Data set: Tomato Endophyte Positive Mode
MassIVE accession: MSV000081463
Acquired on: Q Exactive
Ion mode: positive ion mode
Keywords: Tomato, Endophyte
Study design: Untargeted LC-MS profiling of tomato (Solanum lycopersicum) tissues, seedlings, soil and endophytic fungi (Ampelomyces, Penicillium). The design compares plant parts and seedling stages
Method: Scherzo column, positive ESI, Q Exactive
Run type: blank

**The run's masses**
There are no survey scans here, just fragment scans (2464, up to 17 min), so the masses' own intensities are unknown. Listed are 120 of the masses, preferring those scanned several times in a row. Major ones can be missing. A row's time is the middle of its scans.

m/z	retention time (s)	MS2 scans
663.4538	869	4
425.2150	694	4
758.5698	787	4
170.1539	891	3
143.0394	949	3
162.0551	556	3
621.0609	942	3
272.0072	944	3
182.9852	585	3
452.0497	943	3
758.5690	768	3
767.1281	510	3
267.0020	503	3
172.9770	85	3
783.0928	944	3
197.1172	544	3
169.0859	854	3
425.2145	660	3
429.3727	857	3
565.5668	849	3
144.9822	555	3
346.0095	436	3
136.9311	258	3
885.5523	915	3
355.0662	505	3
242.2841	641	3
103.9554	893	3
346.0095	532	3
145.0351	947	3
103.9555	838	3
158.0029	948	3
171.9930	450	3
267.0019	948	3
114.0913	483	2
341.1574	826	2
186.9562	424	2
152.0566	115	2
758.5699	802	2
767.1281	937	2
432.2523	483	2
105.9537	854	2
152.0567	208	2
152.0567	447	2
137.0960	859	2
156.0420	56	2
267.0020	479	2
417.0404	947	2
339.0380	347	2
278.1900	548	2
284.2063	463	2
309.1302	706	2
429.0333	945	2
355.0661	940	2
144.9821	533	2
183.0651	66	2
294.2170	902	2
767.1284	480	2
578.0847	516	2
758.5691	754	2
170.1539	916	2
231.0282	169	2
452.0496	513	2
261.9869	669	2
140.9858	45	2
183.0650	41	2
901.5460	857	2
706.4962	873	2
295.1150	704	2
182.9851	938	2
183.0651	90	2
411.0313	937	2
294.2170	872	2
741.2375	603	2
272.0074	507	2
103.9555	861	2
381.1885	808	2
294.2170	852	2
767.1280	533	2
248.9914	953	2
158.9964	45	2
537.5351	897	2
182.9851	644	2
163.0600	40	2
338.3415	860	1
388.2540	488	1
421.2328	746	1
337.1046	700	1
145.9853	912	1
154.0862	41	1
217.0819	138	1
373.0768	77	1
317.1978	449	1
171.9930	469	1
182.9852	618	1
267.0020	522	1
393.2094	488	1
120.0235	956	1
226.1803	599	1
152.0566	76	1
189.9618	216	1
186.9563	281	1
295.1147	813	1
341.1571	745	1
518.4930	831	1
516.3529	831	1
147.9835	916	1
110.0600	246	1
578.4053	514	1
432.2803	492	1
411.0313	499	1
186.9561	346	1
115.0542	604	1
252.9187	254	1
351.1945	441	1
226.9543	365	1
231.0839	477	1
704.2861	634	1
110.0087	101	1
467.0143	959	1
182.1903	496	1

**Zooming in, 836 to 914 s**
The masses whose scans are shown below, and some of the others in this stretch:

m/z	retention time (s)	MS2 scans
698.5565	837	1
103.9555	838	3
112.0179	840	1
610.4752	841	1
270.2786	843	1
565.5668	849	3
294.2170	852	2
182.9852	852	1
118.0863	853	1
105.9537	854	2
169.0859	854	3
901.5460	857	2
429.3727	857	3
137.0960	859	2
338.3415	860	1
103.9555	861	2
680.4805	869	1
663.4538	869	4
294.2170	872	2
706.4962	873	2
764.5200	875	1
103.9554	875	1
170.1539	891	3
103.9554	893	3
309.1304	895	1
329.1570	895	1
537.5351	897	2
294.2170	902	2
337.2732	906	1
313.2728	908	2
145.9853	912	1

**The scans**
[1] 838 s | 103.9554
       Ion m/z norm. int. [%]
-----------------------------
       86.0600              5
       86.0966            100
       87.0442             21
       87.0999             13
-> Unassigned.

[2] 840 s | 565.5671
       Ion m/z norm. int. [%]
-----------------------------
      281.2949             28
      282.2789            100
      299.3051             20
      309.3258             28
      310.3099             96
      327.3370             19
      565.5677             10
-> [M+H]+ of C36H72N2O2; probably N-[2-(hexadecanoylamino)ethyl]octadecanamide, CCCCCCCCCCCCCCCCCC(=O)NCCNC(=O)CCCCCCCCCCCCCCC or a near isomer.
Annotated peaks:
  281.2949 = C18H37N2+
  282.2789 = C18H36NO+
  299.3051 = C18H39N2O+
  309.3258 = C20H41N2+
  310.3099 = C20H40NO+
  327.3370 = C20H43N2O+
  565.5677 = C36H73N2O2+ (precursor)

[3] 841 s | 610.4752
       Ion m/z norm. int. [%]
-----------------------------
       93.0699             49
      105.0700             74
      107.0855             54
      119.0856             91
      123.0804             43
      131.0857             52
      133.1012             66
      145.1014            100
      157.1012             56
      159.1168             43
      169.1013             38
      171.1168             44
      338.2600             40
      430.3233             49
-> Small ions: 171.1168 C13H15+, 169.1013 C13H13+, 159.1168 C12H15+, 157.1012 C12H13+, 145.1014 C11H13+, 133.1012 C10H13+, 131.0857 C10H11+, 123.0804 C8H11O+, 119.0856 C9H11+, 107.0855 C8H11+, 105.0700 C8H9+, 93.0699 C7H9+.

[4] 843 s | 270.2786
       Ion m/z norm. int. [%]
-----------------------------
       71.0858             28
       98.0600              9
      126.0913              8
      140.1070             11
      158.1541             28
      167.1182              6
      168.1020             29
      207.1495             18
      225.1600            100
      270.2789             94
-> Small ions: 158.1541 C9H20NO+, 71.0858 C5H11+.

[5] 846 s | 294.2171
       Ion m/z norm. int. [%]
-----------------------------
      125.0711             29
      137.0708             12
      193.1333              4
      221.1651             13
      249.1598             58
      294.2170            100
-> Candidate ion formulas, none certain: C16H28N3O2+, score 0.76. Under C16H28N3O2+: fragments: 249.1598 C14H21N2O2+, 221.1651 C13H21N2O+, 193.1333 C11H17N2O+, 137.0708 C7H9N2O+, 125.0711 C6H9N2O+. Precursor loses C2H7N to 249.1598.

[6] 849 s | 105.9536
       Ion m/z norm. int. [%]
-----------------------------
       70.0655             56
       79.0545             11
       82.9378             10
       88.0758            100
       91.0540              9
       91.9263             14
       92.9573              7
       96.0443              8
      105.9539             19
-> Unknown.

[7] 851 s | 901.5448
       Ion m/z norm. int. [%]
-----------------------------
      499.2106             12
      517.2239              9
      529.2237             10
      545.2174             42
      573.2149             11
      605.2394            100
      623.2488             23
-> Ion C55H73N4O7+, likely [M+H]+ of C55H72N4O7; structure open.
Annotated peaks:
  499.2106 = C31H31O6+
  517.2239 = C32H29N4O3+
  545.2174 = C33H29N4O4+
  605.2394 = C35H33N4O6+
  623.2488 = C35H35N4O7+

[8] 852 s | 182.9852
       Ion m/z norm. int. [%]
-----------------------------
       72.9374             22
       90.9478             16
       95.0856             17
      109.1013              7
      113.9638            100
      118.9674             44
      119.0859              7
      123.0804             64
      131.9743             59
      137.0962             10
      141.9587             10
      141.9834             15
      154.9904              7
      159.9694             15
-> Reads as inorganic or metal-containing ion.

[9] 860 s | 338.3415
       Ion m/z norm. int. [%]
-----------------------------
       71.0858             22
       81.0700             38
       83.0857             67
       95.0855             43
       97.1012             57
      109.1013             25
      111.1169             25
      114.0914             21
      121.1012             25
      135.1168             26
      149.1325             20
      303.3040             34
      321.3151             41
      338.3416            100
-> Ion C22H44NO+, likely [M+H]+ of C22H43NO; structure open. Likely class: Fatty Acyls.
Annotated peaks:
  71.0858 = C5H11+
  81.0700 = C6H9+
  83.0857 = C6H11+
  95.0855 = C7H11+
  97.1012 = C7H13+
  109.1013 = C8H13+
  111.1169 = C8H15+
  114.0914 = C6H12NO+
  121.1012 = C9H13+
  135.1168 = C10H15+
  149.1325 = C11H17+
  303.3040 = C22H39+ (H2O + NH3 lost)
  321.3151 = C22H41O+ (NH3 lost)
  338.3416 = C22H44NO+ (precursor)

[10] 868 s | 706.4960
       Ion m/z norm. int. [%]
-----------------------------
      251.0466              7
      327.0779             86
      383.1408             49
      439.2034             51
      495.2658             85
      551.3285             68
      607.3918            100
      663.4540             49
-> Candidate ion formulas, none certain: C44H69NO4P+, score 0.14.

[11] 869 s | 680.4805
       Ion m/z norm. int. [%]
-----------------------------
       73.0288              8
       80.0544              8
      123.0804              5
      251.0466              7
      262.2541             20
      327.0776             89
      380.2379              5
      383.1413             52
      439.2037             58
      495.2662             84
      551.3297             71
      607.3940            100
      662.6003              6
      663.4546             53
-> Best ion formula, uncertain: C42H67NO4P+. Likely class: Organic phosphoric acids and derivatives.
Annotated peaks:
  123.0804 = C8H11O+
  251.0466 = C12H12O4P+
  327.0776 = C18H16O4P+
  383.1413 = C22H24O4P+
  439.2037 = C26H32O4P+
  495.2662 = C30H40O4P+
  551.3297 = C34H48O4P+
  663.4546 = C42H64O4P+ (NH3 lost)

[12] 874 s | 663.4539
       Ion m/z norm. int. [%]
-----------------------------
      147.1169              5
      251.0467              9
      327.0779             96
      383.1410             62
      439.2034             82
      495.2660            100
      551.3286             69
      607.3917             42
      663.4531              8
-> Candidate ion formulas, none certain: C42H64O4P+, score 0.74. Top candidate: [M+H]+ of C42H63O4P. Under C42H64O4P+: fragments: 607.3917 C38H56O4P+, 551.3286 C34H48O4P+, 495.2660 C30H40O4P+, 439.2034 C26H32O4P+, 383.1410 C22H24O4P+, 327.0779 C18H16O4P+, 251.0467 C12H12O4P+, 147.1169 C11H15+. Precursor loses C4H8 to 607.3917.

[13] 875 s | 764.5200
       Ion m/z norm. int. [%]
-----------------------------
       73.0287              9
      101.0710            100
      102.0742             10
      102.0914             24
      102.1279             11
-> Small ions: 102.1279 C6H16N+, 102.0914 C5H12NO+, 101.0710 C4H9N2O+, 73.0287 C3H5O2+.

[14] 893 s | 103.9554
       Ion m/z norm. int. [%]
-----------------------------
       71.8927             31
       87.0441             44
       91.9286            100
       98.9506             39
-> Reads as inorganic or metal-containing ion.

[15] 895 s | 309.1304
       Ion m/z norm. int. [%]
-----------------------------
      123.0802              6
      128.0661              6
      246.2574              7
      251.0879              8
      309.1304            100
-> The ion is C14H22NaO6+. This scan alone may not settle the call.

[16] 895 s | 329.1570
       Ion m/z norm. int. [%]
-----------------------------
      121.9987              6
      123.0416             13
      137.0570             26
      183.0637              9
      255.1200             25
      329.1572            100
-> Best ion formula, uncertain: C14H26NaO7+.
Annotated peaks:
  123.0416 = C5H8NaO2+
  137.0570 = C6H10NaO2+
  183.0637 = C7H12NaO4+
  255.1200 = C11H20NaO5+ (C3H6O2 lost)
  329.1572 = C14H26NaO7+ (precursor)

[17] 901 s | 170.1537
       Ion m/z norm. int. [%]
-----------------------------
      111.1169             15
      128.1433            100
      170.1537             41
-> Ion C10H20NO+, likely [M+H]+ of C10H19NO; structure open.
Annotated peaks:
  111.1169 = C8H15+ (C2H5NO lost)
  128.1433 = C8H18N+ (C2H2O lost)
  170.1537 = C10H20NO+ (precursor)

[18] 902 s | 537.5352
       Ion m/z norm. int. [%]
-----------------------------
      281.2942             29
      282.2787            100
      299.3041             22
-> [M+H]+ of C34H68N2O2; probably N-[2-(hexadecanoylamino)ethyl]hexadecanamide, CCCCCCCCCCCCCCCC(=O)NCCNC(=O)CCCCCCCCCCCCCCC or a near isomer.
Annotated peaks:
  281.2942 = C18H37N2+
  282.2787 = C18H36NO+

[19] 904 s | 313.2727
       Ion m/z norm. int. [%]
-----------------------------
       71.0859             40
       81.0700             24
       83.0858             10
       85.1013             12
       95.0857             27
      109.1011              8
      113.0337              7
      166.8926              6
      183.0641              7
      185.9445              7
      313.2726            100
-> Probably MG 16:0, C19H38O4, as [M+H-H2O]+.
Annotated peaks:
  71.0859 = C5H11+
  81.0700 = C6H9+
  83.0858 = C6H11+
  85.1013 = C6H13+
  95.0857 = C7H11+
  109.1011 = C8H13+
  313.2726 = C19H37O3+ (precursor)

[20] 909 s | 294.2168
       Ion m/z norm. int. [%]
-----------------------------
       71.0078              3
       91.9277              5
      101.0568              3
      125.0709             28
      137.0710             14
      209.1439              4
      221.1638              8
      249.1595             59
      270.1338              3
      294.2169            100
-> Precursor loses C2H7N to 249.1595. Small ions: 137.0710 C7H9N2O+, 125.0709 C6H9N2O+.

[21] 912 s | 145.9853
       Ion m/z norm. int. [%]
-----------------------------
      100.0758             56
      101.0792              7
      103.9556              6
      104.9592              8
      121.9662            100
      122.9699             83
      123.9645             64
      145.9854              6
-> Reads as inorganic or metal-containing ion.

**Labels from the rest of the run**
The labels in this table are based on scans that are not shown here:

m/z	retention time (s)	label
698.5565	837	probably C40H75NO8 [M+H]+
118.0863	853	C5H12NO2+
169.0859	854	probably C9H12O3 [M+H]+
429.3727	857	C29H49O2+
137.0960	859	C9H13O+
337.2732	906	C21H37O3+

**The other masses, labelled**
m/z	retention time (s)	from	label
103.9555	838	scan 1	unknown
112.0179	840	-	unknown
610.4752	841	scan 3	unknown
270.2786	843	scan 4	unknown
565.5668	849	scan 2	likely N-[2-(hexadecanoylamino)ethyl]octadecanamide or an isomer, C36H72N2O2 [M+H]+, usually a lab contaminant
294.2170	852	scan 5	unknown
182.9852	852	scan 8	probably an inorganic or metal-containing ion
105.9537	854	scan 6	unknown
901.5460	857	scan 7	probably C55H72N4O7 [M+H]+
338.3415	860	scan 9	probably C22H43NO [M+H]+
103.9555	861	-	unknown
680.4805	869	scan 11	tentatively C42H67NO4P+
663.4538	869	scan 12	unknown
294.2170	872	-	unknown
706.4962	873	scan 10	unknown
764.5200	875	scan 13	unknown
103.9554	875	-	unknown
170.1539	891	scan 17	probably C10H19NO [M+H]+
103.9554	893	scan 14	probably an inorganic or metal-containing ion
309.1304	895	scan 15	probably C14H22NaO6+
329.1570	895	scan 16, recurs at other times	tentatively C14H26NaO7+ (perhaps background, or a peak's tail)
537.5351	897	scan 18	likely N-[2-(hexadecanoylamino)ethyl]hexadecanamide or an isomer, C34H68N2O2 [M+H]+, usually a lab contaminant
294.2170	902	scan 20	unknown
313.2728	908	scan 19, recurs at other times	likely MG 16:0, C19H38O4 [M+H-H2O]+ (perhaps background, or a peak's tail)
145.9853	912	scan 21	probably an inorganic or metal-containing ion